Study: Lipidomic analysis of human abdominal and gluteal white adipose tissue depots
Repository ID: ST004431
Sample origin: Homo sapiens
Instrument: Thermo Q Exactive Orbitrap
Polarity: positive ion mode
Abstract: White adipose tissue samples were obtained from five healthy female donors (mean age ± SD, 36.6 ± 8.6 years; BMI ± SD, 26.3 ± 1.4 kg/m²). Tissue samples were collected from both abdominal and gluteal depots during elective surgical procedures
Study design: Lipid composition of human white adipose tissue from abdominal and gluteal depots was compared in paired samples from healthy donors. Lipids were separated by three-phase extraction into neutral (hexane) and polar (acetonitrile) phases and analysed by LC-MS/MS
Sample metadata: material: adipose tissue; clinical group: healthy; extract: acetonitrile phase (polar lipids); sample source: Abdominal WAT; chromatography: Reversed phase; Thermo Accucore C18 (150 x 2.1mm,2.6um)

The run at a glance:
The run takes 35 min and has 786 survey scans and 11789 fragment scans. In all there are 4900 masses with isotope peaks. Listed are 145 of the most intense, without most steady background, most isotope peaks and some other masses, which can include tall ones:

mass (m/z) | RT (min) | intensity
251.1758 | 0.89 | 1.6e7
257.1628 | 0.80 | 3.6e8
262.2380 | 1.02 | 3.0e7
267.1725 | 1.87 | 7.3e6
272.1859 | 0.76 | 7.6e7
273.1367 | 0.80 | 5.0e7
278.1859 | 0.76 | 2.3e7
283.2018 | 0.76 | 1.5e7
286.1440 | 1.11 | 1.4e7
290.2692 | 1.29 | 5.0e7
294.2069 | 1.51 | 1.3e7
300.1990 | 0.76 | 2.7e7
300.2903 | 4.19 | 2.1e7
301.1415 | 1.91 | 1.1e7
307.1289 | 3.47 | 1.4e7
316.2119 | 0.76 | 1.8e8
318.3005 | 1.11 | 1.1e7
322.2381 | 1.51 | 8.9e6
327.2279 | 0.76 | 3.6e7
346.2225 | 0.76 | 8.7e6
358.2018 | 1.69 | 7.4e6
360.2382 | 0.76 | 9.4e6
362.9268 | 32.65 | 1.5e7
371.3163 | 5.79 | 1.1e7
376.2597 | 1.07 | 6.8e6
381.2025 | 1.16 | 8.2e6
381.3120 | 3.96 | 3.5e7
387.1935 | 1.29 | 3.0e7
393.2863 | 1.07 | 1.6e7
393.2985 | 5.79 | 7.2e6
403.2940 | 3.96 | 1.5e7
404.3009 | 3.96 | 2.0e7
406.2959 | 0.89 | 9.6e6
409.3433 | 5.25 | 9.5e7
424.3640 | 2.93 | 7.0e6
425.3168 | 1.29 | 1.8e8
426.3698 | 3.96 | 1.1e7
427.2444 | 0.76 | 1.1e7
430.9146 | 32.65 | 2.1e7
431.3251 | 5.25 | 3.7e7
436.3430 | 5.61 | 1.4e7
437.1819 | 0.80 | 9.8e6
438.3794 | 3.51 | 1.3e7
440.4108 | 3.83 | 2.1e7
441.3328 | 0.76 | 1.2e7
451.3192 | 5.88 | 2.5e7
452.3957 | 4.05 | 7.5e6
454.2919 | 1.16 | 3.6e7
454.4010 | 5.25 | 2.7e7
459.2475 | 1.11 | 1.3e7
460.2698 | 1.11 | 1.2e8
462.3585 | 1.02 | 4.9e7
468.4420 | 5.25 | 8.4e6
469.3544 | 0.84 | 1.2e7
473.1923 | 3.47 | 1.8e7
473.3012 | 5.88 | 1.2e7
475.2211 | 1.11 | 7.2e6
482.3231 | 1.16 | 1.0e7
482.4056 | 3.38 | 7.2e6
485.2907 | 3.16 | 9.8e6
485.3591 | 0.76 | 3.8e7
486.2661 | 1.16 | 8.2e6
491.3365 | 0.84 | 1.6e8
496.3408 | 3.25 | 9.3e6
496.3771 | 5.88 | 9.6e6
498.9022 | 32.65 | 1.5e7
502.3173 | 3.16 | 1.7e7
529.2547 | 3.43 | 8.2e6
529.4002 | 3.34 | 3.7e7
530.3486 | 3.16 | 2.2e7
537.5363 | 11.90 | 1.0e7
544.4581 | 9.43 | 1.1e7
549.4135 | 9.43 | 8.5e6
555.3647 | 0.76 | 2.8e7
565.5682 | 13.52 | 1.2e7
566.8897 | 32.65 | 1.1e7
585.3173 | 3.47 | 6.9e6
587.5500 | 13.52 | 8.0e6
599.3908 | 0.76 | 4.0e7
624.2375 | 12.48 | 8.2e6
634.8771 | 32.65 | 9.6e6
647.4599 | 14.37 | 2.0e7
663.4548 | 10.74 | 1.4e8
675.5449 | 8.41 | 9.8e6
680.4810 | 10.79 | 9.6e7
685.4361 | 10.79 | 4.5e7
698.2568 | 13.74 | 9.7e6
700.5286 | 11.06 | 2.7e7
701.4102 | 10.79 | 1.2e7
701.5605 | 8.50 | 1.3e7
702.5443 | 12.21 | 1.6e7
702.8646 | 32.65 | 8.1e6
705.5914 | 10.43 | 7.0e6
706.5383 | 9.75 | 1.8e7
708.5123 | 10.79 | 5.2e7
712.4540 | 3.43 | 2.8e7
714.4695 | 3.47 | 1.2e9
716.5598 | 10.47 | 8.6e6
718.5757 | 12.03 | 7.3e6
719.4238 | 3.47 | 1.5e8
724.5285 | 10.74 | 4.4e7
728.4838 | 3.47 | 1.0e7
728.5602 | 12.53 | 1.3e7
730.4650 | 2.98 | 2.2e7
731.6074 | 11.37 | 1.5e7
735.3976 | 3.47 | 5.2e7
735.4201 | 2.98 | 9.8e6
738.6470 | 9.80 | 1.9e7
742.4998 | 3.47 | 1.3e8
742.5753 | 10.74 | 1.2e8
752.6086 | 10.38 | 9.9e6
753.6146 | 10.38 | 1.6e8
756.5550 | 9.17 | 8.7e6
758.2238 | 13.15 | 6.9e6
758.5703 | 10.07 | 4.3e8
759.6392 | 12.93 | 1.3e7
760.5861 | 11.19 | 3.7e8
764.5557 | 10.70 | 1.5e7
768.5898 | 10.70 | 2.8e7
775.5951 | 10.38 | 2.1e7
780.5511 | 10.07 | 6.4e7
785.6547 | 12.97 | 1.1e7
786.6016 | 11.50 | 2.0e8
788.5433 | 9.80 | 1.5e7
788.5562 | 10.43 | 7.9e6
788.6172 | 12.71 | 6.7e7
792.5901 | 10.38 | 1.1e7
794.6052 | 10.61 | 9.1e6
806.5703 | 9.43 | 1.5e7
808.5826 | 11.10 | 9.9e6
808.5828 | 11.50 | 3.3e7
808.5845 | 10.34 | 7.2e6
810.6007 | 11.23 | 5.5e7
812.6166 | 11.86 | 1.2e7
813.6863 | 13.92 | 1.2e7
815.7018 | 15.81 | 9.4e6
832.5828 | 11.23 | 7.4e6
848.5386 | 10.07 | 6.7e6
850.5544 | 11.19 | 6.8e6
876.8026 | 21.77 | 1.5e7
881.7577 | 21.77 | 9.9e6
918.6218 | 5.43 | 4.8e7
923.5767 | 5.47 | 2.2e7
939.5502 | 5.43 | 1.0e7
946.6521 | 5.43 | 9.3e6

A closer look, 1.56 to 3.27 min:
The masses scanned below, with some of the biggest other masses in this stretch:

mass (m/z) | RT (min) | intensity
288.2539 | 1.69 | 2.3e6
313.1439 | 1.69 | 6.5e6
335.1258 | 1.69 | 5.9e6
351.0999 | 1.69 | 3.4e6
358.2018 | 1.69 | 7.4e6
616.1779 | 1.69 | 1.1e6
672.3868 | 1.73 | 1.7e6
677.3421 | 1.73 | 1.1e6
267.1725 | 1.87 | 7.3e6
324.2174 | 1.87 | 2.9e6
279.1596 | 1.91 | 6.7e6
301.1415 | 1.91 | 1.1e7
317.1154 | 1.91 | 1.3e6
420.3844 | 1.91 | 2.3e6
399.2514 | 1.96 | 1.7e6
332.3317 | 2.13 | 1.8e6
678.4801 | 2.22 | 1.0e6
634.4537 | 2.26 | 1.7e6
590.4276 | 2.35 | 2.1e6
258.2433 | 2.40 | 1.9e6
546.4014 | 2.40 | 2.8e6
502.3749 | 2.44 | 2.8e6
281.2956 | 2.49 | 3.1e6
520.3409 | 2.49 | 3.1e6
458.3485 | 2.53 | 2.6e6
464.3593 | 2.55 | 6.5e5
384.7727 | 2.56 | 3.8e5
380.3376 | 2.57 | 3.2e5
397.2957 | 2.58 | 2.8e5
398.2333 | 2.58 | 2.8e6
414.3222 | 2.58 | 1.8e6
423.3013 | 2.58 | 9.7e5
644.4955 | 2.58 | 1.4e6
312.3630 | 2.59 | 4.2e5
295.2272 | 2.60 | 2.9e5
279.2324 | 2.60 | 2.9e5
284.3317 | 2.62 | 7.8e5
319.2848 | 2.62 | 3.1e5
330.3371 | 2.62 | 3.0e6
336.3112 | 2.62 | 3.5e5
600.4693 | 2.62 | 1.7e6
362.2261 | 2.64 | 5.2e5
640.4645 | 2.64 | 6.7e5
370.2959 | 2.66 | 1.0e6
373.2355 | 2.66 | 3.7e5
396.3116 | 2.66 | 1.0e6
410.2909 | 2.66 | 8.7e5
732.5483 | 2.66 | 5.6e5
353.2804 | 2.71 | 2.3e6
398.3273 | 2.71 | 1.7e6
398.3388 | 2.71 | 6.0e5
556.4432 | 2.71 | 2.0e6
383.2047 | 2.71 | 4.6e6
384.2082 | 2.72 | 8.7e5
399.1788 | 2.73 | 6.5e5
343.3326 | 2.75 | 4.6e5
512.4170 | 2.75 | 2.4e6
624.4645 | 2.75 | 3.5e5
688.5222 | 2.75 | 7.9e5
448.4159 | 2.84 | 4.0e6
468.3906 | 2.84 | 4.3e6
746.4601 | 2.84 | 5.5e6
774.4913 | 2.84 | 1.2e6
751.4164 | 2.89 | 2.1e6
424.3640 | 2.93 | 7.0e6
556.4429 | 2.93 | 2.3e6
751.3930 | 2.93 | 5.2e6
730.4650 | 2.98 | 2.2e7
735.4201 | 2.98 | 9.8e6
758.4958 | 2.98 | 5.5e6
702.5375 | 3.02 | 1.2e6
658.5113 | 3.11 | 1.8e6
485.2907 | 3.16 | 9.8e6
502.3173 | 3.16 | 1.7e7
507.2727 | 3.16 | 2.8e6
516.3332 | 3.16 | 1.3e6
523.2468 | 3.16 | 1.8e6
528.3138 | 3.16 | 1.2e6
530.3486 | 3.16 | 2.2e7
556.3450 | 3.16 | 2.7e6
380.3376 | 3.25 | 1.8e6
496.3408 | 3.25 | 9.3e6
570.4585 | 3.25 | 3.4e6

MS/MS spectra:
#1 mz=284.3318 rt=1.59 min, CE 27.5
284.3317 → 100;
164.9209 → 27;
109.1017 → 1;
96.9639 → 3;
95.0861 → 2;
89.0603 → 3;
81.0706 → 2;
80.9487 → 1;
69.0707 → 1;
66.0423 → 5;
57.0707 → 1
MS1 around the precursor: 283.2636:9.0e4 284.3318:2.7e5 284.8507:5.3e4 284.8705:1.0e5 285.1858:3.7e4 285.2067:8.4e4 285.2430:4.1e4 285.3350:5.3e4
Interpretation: Ion formula C19H42N+; adduct and structure open. This scan alone may not settle the call.

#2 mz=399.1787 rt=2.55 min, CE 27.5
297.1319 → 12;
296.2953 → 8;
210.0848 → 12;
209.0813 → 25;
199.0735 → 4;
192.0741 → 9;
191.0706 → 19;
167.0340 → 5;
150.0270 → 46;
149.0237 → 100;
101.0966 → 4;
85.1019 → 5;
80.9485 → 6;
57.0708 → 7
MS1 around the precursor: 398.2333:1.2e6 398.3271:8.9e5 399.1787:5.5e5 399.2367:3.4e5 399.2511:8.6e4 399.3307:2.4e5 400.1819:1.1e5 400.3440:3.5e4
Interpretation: [M+K]+ of C18H32O7; best candidate, uncertain: Tributyl citrate, CCCCOC(=O)CC(O)(CC(=O)OCCCC)C(=O)OCCCC. This ion alone may not settle the call. Confidence 0.68. The spectrum may be mixed.
Fragment ions: 57.0708 C4H9+; 85.1019 C6H13+; 101.0966 C6H13O+; 149.0237 C8H5O3+; 167.0340 C8H7O4+; 191.0706 C11H11O3+; 199.0735 C8H16KO3+; 209.0813 C11H13O4+

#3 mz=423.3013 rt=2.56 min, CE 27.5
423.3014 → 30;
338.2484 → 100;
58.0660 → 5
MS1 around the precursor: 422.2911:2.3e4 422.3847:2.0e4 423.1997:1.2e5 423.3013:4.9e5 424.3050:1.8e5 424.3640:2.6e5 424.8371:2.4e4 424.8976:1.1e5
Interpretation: Candidate ion formulas, none certain: C27H39N2O2+, score 0.86. The first would be C27H38N2O2 as [M+H]+. If C27H39N2O2+: assigned ions: 338.2484 C23H32NO+, 58.0660 C3H8N+.

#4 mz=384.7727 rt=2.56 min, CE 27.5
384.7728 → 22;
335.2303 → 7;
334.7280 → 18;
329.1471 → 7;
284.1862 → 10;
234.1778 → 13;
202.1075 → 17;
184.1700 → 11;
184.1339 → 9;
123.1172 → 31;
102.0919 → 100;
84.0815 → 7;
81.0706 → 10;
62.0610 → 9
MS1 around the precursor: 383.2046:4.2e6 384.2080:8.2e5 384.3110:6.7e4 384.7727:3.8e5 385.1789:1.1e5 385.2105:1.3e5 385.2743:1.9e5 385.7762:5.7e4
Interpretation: Fragments with one fitting formula: 123.1172 C9H15+, 102.0919 C5H12NO+, 84.0815 C5H10N+, 81.0706 C6H9+. The spectrum may be mixed.

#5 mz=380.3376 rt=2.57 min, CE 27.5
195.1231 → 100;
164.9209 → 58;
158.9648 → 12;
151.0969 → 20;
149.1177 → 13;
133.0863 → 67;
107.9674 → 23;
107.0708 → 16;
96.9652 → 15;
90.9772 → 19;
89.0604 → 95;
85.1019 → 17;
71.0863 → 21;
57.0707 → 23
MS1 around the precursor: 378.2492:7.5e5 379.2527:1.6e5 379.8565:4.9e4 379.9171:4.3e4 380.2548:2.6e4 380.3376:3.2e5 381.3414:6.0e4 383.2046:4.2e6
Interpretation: Tentatively 3,6,9,12-Tetraoxatetracosan-1-ol, CCCCCCCCCCCCOCCOCCOCCOCCO or a related isomer (C20H42O5, [M+NH4]+). Confidence 0.58.
Fragment ions: 57.0707 C4H9+; 71.0863 C5H11+; 85.1019 C6H13+; 107.0708 C4H11O3+; 149.1177 C7H17O3+; 151.0969 C6H15O4+; 195.1231 C8H19O5+

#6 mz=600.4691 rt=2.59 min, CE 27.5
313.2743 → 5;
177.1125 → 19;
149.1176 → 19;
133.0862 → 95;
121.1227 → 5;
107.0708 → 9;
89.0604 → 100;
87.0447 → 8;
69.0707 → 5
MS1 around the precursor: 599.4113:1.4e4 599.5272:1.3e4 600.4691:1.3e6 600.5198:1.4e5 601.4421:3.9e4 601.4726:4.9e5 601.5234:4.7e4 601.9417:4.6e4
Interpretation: Likely Polidocanol, CCCCCCCCCCCCOCCOCCOCCOCCOCCOCCOCCOCCOCCO or a close isomer (C30H62O10, [M+NH4]+). Confidence 0.84.
Fragment ions: 69.0707 C5H9+; 87.0447 C4H7O2+; 89.0604 C4H9O2+; 107.0708 C4H11O3+; 133.0862 C6H13O3+; 149.1176 C7H17O3+; 177.1125 C8H17O4+; 313.2743 C19H37O3+

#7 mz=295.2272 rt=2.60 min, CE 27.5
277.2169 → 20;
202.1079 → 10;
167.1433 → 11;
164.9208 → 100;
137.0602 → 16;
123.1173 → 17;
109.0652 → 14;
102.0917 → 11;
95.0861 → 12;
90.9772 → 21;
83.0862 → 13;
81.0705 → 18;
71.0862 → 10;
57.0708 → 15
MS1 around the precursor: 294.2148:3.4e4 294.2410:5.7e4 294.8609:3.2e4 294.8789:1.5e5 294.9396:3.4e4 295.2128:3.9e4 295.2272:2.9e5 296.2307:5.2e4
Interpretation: Ion formula C18H31O3+; adduct and structure open. Confidence 0.99. The spectrum may be mixed.
Fragment ions: 57.0708 C4H9+; 71.0862 C5H11+; 81.0705 C6H9+; 83.0862 C6H11+; 95.0861 C7H11+; 109.0652 C7H9O+; 123.1173 C9H15+; 137.0602 C8H9O2+; 167.1433 C11H19O+; 277.2169 C18H29O2+ loss of H2O

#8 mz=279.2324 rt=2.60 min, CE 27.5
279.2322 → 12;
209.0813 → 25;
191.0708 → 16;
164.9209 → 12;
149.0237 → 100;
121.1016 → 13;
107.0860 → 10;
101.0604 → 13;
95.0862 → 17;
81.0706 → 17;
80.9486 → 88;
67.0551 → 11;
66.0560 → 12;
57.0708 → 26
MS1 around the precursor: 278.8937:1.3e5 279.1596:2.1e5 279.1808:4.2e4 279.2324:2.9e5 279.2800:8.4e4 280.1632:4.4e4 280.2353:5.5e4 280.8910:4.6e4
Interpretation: Ion formula C18H31O2+; adduct and structure open. This scan alone may not settle the call. Much of the strong signal is not assigned to this ion. The spectrum may be mixed.

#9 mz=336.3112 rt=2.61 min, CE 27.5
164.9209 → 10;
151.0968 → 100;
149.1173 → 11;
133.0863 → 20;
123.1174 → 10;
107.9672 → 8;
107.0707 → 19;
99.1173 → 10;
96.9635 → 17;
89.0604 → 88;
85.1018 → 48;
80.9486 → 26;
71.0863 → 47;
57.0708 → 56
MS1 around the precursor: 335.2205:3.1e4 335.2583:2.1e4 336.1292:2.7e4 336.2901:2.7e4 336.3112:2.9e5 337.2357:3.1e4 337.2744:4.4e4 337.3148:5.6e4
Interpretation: [M+NH4]+ of C18H38O4: Triethylene Glycol Monododecyl Ether, CCCCCCCCCCCCOCCOCCOCCO, or an isomer much like it. Confidence 0.90.
Fragment ions: 57.0708 C4H9+; 71.0863 C5H11+; 85.1018 C6H13+; 99.1173 C7H15+; 107.0707 C4H11O3+; 123.1174 C9H15+; 149.1173 C7H17O3+; 151.0968 C6H15O4+
Ranked candidates for C18H38O4 [M+NH4]+: Triethylene Glycol Monododecyl Ether, CCCCCCCCCCCCOCCOCCOCCO (42%); other (58%)

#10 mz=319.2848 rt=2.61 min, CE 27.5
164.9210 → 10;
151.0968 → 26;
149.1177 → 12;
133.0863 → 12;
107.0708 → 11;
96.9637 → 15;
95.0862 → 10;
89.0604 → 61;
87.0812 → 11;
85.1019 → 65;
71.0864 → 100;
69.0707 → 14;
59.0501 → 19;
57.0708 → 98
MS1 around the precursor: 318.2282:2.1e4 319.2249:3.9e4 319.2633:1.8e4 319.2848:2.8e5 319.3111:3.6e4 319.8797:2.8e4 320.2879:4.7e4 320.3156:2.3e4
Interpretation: Comes out with scan 9, and together they fit one molecule, C18H38O4, as [M+NH4]+ there and [M+H]+ here. The ion is then C18H39O4+.
Fragment ions: 57.0708 C4H9+; 59.0501 C3H7O+; 69.0707 C5H9+; 71.0864 C5H11+; 85.1019 C6H13+; 87.0812 C5H11O+; 95.0862 C7H11+; 107.0708 C4H11O3+; 149.1177 C7H17O3+; 151.0968 C6H15O4+

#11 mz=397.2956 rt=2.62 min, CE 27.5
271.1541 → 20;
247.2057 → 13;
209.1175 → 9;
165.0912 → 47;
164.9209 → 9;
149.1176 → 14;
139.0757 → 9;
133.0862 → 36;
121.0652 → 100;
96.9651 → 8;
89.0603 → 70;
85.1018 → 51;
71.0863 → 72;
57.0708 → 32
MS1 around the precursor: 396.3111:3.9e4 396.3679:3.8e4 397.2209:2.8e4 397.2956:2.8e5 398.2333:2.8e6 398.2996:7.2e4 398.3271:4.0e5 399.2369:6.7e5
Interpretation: C23H41O5+; most likely C23H40O5 as [M+H]+. No structure assigned. Confidence 0.99.
Fragment ions: 57.0708 C4H9+; 71.0863 C5H11+; 85.1018 C6H13+; 121.0652 C8H9O+; 139.0757 C8H11O2+; 149.1176 C7H17O3+; 165.0912 C10H13O2+; 209.1175 C12H17O3+
Ranked candidates for C23H40O5 [M+H]+: CCCCCCC(C)(C)c1ccc(OCCOCCOCCOCCO)cc1 (17%); nonoxynol 4, CCCCCCCCCc1ccc(OCCOCCOCCOCCO)cc1 (15%); other (68%)

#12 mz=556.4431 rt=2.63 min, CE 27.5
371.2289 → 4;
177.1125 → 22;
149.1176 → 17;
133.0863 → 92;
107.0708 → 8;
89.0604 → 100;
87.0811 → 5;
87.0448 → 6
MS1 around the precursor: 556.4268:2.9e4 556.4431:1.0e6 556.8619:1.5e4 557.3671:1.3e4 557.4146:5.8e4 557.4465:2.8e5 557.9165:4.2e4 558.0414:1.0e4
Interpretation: Tentatively Octaethylene glycol monododecyl ether, CCCCCCCCCCCCOCCOCCOCCOCCOCCOCCOCCOCCO or a related isomer (C28H58O9, [M+NH4]+). Confidence 0.70.
Fragment ions: 87.0448 C4H7O2+; 87.0811 C5H11O+; 89.0604 C4H9O2+; 107.0708 C4H11O3+; 133.0863 C6H13O3+; 149.1176 C7H17O3+; 177.1125 C8H17O4+; 371.2289 C16H35O9+

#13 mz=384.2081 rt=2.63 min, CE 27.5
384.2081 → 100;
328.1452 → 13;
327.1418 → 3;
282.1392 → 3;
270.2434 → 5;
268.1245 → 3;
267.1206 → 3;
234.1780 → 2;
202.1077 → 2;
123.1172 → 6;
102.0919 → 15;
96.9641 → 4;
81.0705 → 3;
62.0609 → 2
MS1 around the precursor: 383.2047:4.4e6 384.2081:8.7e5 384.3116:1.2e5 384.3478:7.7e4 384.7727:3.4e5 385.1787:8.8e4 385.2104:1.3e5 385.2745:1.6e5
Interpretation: Precursor loses C4H8 to 328.1452. Fragments with one fitting formula: 123.1172 C9H15+, 102.0919 C5H12NO+, 81.0705 C6H9+.

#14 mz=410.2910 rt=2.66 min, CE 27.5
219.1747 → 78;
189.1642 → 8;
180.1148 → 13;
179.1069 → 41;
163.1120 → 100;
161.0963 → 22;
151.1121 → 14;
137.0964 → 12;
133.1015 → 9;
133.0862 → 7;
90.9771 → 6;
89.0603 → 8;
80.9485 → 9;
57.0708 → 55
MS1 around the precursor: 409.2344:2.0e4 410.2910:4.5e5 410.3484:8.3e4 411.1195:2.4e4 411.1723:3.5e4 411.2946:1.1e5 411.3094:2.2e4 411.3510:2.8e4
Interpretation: Tentative composition C23H40NO5+. Confidence 0.82.
Fragment ions: 57.0708 C4H9+; 133.1015 C10H13+; 137.0964 C9H13O+; 151.1121 C10H15O+; 161.0963 C11H13O+; 163.1120 C11H15O+; 179.1069 C11H15O2+; 180.1148 C11H16O2+•; 189.1642 C14H21+; 219.1747 C15H23O+

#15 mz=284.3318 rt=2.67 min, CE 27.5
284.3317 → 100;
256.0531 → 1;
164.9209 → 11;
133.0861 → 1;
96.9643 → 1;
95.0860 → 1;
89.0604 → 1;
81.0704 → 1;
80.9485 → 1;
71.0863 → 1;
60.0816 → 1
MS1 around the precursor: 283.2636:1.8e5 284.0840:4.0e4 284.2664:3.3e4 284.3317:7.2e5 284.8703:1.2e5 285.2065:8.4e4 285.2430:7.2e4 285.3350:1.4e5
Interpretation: Tentative composition C19H42N+. This spectrum alone may not be enough to confirm it.

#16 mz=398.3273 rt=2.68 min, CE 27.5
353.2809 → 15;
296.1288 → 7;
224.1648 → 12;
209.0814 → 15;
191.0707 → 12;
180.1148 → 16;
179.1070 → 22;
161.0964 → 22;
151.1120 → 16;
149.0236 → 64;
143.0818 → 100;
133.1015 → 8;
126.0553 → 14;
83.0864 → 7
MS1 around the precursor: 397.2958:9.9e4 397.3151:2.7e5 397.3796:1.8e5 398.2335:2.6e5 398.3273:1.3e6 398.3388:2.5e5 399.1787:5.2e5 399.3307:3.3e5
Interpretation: Tentative composition C23H44NO4+. This scan alone may not settle the call.

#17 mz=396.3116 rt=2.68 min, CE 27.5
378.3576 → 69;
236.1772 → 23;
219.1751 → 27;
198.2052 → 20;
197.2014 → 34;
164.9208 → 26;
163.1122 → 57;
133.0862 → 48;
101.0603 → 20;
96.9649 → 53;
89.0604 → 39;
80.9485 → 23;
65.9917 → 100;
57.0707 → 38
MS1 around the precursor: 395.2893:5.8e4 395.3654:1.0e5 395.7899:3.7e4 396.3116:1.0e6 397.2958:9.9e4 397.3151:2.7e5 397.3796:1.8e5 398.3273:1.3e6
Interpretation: Tentative composition C23H42NO4+. Much of the strong signal is not assigned to this ion.

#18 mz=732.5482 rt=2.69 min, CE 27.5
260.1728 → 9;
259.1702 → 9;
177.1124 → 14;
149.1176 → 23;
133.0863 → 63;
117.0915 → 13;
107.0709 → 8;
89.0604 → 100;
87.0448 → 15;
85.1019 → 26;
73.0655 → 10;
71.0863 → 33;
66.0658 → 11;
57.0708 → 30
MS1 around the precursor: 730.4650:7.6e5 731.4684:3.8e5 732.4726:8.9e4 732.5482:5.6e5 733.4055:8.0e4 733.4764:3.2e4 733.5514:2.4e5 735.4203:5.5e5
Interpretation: C36H78NO13+; most likely C36H74O13 as [M+NH4]+. No structure assigned. Confidence 0.88.
Fragment ions: 57.0708 C4H9+; 71.0863 C5H11+; 73.0655 C4H9O+; 85.1019 C6H13+; 87.0448 C4H7O2+; 89.0604 C4H9O2+; 107.0709 C4H11O3+; 117.0915 C6H13O2+; 133.0863 C6H13O3+; 149.1176 C7H17O3+; 177.1124 C8H17O4+; 259.1702 C17H23O2+
Ranked candidates for C36H74O13 [M+NH4]+: CCCCCCCCCCCCOCCOCCOCCOCCOCCOCCOCCOCCOCCOCCOCCOCCO (46%); other (54%)

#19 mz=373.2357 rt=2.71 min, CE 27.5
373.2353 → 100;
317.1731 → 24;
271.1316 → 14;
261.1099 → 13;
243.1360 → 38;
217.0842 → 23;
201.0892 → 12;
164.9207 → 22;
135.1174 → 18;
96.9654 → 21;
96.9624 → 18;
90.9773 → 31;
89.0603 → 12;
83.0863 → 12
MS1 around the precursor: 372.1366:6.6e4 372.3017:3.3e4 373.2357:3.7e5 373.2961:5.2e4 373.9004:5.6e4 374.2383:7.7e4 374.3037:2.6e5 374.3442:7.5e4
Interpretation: Tentative composition C21H34NaO4+. Confidence 0.70.
Fragment ions: 83.0863 C6H11+; 135.1174 C10H15+; 201.0892 C11H14NaO2+; 217.0842 C11H14NaO3+; 243.1360 C14H20NaO2+; 261.1099 C13H18NaO4+; 271.1316 C15H20NaO3+; 317.1731 C17H26NaO4+ loss of C4H8; 373.2353 C21H34NaO4+ precursor

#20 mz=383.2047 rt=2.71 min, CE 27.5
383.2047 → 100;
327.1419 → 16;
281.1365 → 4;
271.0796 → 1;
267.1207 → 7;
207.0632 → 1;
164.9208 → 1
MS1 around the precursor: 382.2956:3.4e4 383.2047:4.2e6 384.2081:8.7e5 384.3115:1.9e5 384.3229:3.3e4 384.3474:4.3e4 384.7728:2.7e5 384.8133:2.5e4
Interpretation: [M+Na]+ of C18H32O7, probably Tributyl citrate, CCCCOC(=O)CC(O)(CC(=O)OCCCC)C(=O)OCCCC. Confidence 0.88.
Fragment ions: 207.0632 C9H12NaO4+; 267.1207 C12H20NaO5+; 271.0796 C10H16NaO7+; 281.1365 C13H22NaO5+; 327.1419 C14H24NaO7+ loss of C4H8; 383.2047 C18H32NaO7+ precursor
Ranked candidates for C18H32O7 [M+Na]+: Tributyl citrate, CCCCOC(=O)CC(O)(CC(=O)OCCCC)C(=O)OCCCC (88%); tris(2-methylpropyl) 2-hydroxypropane-1,2,3-tricarboxylate, CC(C)COC(=O)CC(O)(CC(=O)OCC(C)C)C(=O)OCC(C)C (6%); other (6%)

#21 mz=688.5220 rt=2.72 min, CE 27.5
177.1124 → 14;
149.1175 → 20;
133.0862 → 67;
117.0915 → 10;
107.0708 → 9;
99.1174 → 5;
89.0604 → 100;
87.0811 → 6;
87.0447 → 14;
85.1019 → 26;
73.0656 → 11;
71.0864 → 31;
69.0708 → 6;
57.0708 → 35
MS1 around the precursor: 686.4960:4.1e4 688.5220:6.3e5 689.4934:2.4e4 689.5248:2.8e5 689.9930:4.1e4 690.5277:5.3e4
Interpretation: Tentatively CCCCCCCCCCCCOCCOCCOCCOCCOCCOCCOCCOCCOCCOCCOCCO or a related isomer (C34H70O12, [M+NH4]+). Confidence 0.56.
Fragment ions: 57.0708 C4H9+; 69.0708 C5H9+; 71.0864 C5H11+; 73.0656 C4H9O+; 85.1019 C6H13+; 87.0447 C4H7O2+; 87.0811 C5H11O+; 89.0604 C4H9O2+; 99.1174 C7H15+; 107.0708 C4H11O3+; 117.0915 C6H13O2+; 133.0862 C6H13O3+; 149.1175 C7H17O3+; 177.1124 C8H17O4+

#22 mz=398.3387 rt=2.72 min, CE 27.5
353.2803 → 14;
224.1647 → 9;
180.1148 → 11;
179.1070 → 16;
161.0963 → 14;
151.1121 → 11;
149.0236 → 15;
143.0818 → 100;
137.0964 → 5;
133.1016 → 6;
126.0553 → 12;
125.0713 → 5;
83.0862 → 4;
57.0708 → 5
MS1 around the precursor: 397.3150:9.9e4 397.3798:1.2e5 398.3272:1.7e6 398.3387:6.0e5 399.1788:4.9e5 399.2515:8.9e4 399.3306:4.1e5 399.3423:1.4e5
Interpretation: Candidate ion formulas, none certain: C22H44N3O3+, score 0.53. The first would be C22H43N3O3 as [M+H]+. If C22H44N3O3+: assigned ions: 224.1647 C13H22NO2+, 180.1148 C9H14N3O+, 179.1070 C11H15O2+, 161.0963 C11H13O+, 151.1121 C10H15O+, 149.0236 C8H5O3+, 143.0818 C6H11N2O2+, 137.0964 C9H13O+, 133.1016 C10H13+, 126.0553 C6H8NO2+, 125.0713 C6H9N2O+, 83.0862 C6H11+, 57.0708 C4H9+. The spectrum may be mixed.

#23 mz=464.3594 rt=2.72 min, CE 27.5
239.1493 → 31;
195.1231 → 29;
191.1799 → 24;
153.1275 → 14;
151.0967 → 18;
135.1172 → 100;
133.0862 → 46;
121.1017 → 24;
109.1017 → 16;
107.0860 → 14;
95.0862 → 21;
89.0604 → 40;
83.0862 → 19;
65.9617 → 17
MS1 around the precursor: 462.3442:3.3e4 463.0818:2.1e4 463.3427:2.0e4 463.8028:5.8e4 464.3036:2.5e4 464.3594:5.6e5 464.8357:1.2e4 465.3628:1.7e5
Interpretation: Tentative composition C24H50NO7+. This spectrum alone may not be enough to confirm it. Confidence 0.81.
Fragment ions: 83.0862 C6H11+; 95.0862 C7H11+; 107.0860 C8H11+; 109.1017 C8H13+; 121.1017 C9H13+; 135.1172 C10H15+; 151.0967 C6H15O4+; 153.1275 C10H17O+; 191.1799 C14H23+; 195.1231 C8H19O5+; 239.1493 C10H23O6+
Ranked candidates for C24H46O7 [M+NH4]+: Tetraethylene glycol di(2-ethylhexanoate), CCCCC(CC)C(=O)OCCOCCOCCOCCOC(=O)C(CC)CCCC (48%); 2-[2-[2-(2-octanoyloxyethoxy)ethoxy]ethoxy]ethyl octanoate, CCCCCCCC(=O)OCCOCCOCCOCCOC(=O)CCCCCCC (3%); other (49%)

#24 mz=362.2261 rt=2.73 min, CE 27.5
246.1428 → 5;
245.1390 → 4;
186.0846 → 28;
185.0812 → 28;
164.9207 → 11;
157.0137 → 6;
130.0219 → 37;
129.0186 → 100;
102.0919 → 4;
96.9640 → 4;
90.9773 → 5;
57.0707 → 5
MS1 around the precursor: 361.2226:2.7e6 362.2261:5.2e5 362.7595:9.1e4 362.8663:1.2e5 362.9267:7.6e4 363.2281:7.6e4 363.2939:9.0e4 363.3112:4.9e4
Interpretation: [M+H]+ of C18H32O7, probably Tributyl citrate, CCCCOC(=O)CC(O)(CC(=O)OCCCC)C(=O)OCCCC. Confidence 0.77. Class: Carboxylic acids and derivatives. The selected precursor is its M+1 isotope peak.

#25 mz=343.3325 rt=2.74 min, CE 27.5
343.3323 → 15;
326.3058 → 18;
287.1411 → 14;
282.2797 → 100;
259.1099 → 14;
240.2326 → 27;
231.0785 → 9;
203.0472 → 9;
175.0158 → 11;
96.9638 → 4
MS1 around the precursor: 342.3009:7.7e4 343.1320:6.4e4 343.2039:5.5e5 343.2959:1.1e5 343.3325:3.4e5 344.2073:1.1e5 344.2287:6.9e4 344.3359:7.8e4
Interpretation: Candidate ion formulas, none certain: C20H43N2O2+, score 0.91. The first would be C20H42N2O2 as [M+H]+. If C20H43N2O2+: fragments: 326.3058 C20H40NO2+, 282.2797 C18H36NO+, 240.2326 C15H30NO+. The spectrum may be mixed.

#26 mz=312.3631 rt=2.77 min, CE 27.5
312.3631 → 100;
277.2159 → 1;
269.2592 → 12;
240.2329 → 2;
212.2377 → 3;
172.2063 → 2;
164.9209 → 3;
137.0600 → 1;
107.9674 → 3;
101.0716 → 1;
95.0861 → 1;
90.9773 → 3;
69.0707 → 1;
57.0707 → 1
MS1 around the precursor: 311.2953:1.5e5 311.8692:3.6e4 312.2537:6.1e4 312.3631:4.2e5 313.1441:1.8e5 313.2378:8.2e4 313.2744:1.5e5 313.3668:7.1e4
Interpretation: Fragments with one fitting formula: 172.2063 C11H26N+, 101.0716 C4H9N2O+, 95.0861 C7H11+, 69.0707 C5H9+.

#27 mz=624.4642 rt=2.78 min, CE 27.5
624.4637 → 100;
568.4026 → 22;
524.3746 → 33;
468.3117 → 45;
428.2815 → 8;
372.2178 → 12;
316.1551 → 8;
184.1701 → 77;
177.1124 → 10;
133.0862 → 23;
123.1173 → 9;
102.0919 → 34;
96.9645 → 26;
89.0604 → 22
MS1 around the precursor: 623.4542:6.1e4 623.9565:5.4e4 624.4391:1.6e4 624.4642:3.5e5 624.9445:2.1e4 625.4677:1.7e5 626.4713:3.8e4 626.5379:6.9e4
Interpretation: Precursor loses C4H8 to 568.4026. Fragments with one fitting formula: 133.0862 C6H13O3+, 123.1173 C9H15+, 102.0919 C5H12NO+, 89.0604 C4H9O2+. Often a marker: 133.0862 (polyethylene glycol unit), 89.0604 (polyethylene glycol unit); isomers are possible.

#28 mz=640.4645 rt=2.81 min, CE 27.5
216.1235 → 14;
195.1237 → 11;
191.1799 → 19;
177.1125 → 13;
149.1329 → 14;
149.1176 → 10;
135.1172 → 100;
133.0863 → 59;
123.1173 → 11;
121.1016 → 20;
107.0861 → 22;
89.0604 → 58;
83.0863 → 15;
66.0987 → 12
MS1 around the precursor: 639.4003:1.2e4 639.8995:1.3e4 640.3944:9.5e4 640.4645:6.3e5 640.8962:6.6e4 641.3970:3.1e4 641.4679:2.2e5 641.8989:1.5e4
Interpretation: Tentative composition C32H66NO11+. This spectrum alone may not be enough to confirm it. Confidence 0.79.
Fragment ions: 83.0863 C6H11+; 89.0604 C4H9O2+; 107.0861 C8H11+; 121.1016 C9H13+; 123.1173 C9H15+; 133.0863 C6H13O3+; 135.1172 C10H15+; 149.1176 C7H17O3+; 149.1329 C11H17+; 177.1125 C8H17O4+; 191.1799 C14H23+; 195.1237 C8H19O5+; 216.1235 C10H18NO4+

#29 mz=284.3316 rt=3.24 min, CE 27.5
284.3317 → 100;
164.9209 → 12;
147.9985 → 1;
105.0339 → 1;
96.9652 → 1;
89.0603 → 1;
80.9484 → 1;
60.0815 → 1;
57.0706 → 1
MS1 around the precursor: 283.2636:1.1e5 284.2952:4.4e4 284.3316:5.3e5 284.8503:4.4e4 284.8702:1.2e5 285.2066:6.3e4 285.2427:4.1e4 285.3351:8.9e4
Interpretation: Tentative composition C19H42N+. This spectrum alone may not be enough to confirm it.

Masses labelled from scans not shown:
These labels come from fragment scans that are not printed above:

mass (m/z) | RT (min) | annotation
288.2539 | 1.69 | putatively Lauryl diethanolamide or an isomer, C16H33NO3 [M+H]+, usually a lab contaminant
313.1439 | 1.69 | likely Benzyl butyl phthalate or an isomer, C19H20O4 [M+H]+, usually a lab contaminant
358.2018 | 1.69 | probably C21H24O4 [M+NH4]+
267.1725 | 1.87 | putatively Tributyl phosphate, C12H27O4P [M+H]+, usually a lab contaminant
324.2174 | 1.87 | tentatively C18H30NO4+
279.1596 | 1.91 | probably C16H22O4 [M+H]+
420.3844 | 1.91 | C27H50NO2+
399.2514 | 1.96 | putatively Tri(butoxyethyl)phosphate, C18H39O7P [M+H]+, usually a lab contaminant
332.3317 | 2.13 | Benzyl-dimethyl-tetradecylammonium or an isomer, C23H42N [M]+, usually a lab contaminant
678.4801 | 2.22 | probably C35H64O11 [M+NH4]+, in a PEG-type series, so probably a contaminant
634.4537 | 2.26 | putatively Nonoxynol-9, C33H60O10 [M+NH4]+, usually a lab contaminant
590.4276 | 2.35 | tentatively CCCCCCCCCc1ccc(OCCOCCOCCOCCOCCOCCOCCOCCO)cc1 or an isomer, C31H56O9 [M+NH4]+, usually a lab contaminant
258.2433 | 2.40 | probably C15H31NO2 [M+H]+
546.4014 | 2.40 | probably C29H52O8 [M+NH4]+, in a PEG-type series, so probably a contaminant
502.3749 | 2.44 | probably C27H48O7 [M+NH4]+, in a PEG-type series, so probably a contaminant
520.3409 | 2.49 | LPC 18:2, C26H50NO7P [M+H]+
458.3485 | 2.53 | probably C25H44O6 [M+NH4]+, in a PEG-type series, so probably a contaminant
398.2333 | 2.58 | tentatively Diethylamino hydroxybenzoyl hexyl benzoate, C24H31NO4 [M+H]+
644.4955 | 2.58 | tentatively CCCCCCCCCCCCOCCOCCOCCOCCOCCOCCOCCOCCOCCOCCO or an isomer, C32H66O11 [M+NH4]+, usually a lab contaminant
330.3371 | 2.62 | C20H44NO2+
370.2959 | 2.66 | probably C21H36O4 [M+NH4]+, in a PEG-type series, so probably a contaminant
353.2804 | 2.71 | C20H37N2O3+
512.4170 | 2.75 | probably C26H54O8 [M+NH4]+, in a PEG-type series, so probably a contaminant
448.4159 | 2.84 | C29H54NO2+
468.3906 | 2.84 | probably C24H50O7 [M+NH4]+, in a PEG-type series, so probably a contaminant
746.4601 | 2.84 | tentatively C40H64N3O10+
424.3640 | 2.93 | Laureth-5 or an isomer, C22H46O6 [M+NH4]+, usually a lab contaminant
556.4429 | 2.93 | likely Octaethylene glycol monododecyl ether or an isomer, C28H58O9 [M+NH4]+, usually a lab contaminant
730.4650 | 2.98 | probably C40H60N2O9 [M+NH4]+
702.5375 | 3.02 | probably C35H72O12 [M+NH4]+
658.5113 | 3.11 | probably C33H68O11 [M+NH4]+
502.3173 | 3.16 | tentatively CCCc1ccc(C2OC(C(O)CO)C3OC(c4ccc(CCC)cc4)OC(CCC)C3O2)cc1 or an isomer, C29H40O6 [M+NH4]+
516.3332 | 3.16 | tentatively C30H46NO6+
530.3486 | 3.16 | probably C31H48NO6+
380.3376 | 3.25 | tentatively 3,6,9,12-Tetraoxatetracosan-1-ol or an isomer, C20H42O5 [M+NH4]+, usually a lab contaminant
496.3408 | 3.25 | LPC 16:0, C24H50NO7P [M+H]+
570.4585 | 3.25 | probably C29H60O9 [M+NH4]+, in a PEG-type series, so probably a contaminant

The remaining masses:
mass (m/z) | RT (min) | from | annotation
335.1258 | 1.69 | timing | probably [M+Na]+ of the molecule that gives 313.1439 (likely Benzyl butyl phthalate or an isomer), usually a lab contaminant
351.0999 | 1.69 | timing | probably [M+K]+ of the molecule that gives 313.1439 (likely Benzyl butyl phthalate or an isomer), usually a lab contaminant
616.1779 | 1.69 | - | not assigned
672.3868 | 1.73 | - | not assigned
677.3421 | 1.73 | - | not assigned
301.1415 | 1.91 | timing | probably [M+Na]+ of the molecule that gives 279.1596 (C16H22O4)
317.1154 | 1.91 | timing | probably [M+K]+ of the molecule that gives 279.1596 (C16H22O4)
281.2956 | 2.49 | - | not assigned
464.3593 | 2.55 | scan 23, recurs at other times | tentatively C24H50NO7+ (perhaps background, or a peak's tail)
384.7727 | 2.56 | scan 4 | not assigned
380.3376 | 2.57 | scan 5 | tentatively 3,6,9,12-Tetraoxatetracosan-1-ol or an isomer, C20H42O5 [M+NH4]+, usually a lab contaminant
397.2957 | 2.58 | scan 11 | probably C23H40O5 [M+H]+
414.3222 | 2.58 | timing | probably [M+NH4]+ of the molecule that gives 397.2957 (C23H40O5)
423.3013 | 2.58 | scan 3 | not assigned
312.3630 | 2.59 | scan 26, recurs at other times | not assigned (perhaps background, or a peak's tail)
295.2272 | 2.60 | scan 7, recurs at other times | C18H31O3+ (the spectrum may be mixed) (perhaps background, or a peak's tail)
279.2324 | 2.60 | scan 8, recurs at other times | probably C18H31O2+ (the spectrum may be mixed) (perhaps background, or a peak's tail)
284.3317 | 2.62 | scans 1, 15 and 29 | probably C19H42N+
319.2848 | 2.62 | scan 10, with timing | probably [M+H]+ of the molecule that gives 336.3112 (Triethylene Glycol Monododecyl Ether or an isomer), usually a lab contaminant
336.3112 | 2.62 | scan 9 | Triethylene Glycol Monododecyl Ether or an isomer, C18H38O4 [M+NH4]+, usually a lab contaminant
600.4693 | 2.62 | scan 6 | likely Polidocanol or an isomer, C30H62O10 [M+NH4]+, usually a lab contaminant
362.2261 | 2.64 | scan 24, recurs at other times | perhaps an isotope peak of C18H33O7+ (perhaps background, or a peak's tail)
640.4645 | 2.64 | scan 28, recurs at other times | tentatively C32H66NO11+ (perhaps background, or a peak's tail)
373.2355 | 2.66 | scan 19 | tentatively C21H34NaO4+
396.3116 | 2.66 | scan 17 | tentatively C23H42NO4+ (the spectrum may be mixed)
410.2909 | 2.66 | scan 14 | tentatively C23H40NO5+
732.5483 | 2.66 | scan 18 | probably C36H74O13 [M+NH4]+
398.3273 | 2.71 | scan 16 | tentatively C23H44NO4+
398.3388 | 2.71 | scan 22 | not assigned
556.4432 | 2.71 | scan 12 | tentatively Octaethylene glycol monododecyl ether or an isomer, C28H58O9 [M+NH4]+, usually a lab contaminant
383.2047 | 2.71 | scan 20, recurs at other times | likely Tributyl citrate, C18H32O7 [M+Na]+, usually a lab contaminant (perhaps background, or a peak's tail)
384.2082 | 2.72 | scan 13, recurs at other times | not assigned (perhaps background, or a peak's tail)
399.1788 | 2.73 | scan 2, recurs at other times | tentatively Tributyl citrate, C18H32O7 [M+K]+ (the spectrum may be mixed), usually a lab contaminant (perhaps background, or a peak's tail)
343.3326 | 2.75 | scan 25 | not assigned
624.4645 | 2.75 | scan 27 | not assigned
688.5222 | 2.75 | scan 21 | tentatively CCCCCCCCCCCCOCCOCCOCCOCCOCCOCCOCCOCCOCCOCCOCCO or an isomer, C34H70O12 [M+NH4]+, usually a lab contaminant
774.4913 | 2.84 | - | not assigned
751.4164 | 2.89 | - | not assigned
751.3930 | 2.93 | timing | probably [M+K]+ of the molecule that gives 730.4650 (C40H60N2O9)
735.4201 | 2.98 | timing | probably [M+Na]+ of the molecule that gives 730.4650 (C40H60N2O9)
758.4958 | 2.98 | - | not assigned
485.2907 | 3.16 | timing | probably [M+H]+ of the molecule that gives 502.3173 (C29H40O6)
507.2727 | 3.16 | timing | probably [M+Na]+ of the molecule that gives 502.3173 (C29H40O6)
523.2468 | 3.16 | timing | probably [M+K]+ of the molecule that gives 502.3173 (C29H40O6)
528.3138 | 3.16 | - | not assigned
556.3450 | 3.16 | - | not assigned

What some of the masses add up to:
- At 1.69 min, 3 masses probably come from one molecule, likely Benzyl butyl phthalate or an isomer (C19H20O4), usually a lab contaminant: 313.1439 [M+H]+, 335.1258 [M+Na]+ and 351.0999 [M+K]+.
- At 1.91 min, 3 masses probably come from one molecule, C16H22O4: 279.1596 [M+H]+, 301.1415 [M+Na]+ and 317.1154 [M+K]+.
- At 2.58 min, 2 masses probably come from one molecule, C23H40O5: 397.2957 [M+H]+ and 414.3222 [M+NH4]+.
- At 2.62 min, 2 masses probably come from one molecule, Triethylene Glycol Monododecyl Ether or an isomer (C18H38O4), usually a lab contaminant: 336.3112 [M+NH4]+ and 319.2848 [M+H]+.
- At 2.98 min, 3 masses probably come from one molecule, C40H60N2O9: 730.4650 [M+NH4]+, 735.4201 [M+Na]+ and 751.3930 [M+K]+.
- At 3.16 min, 4 masses probably come from one molecule, tentatively CCCc1ccc(C2OC(C(O)CO)C3OC(c4ccc(CCC)cc4)OC(CCC)C3O2)cc1 or an isomer (C29H40O6): 502.3173 [M+NH4]+, 485.2907 [M+H]+, 507.2727 [M+Na]+ and 523.2468 [M+K]+.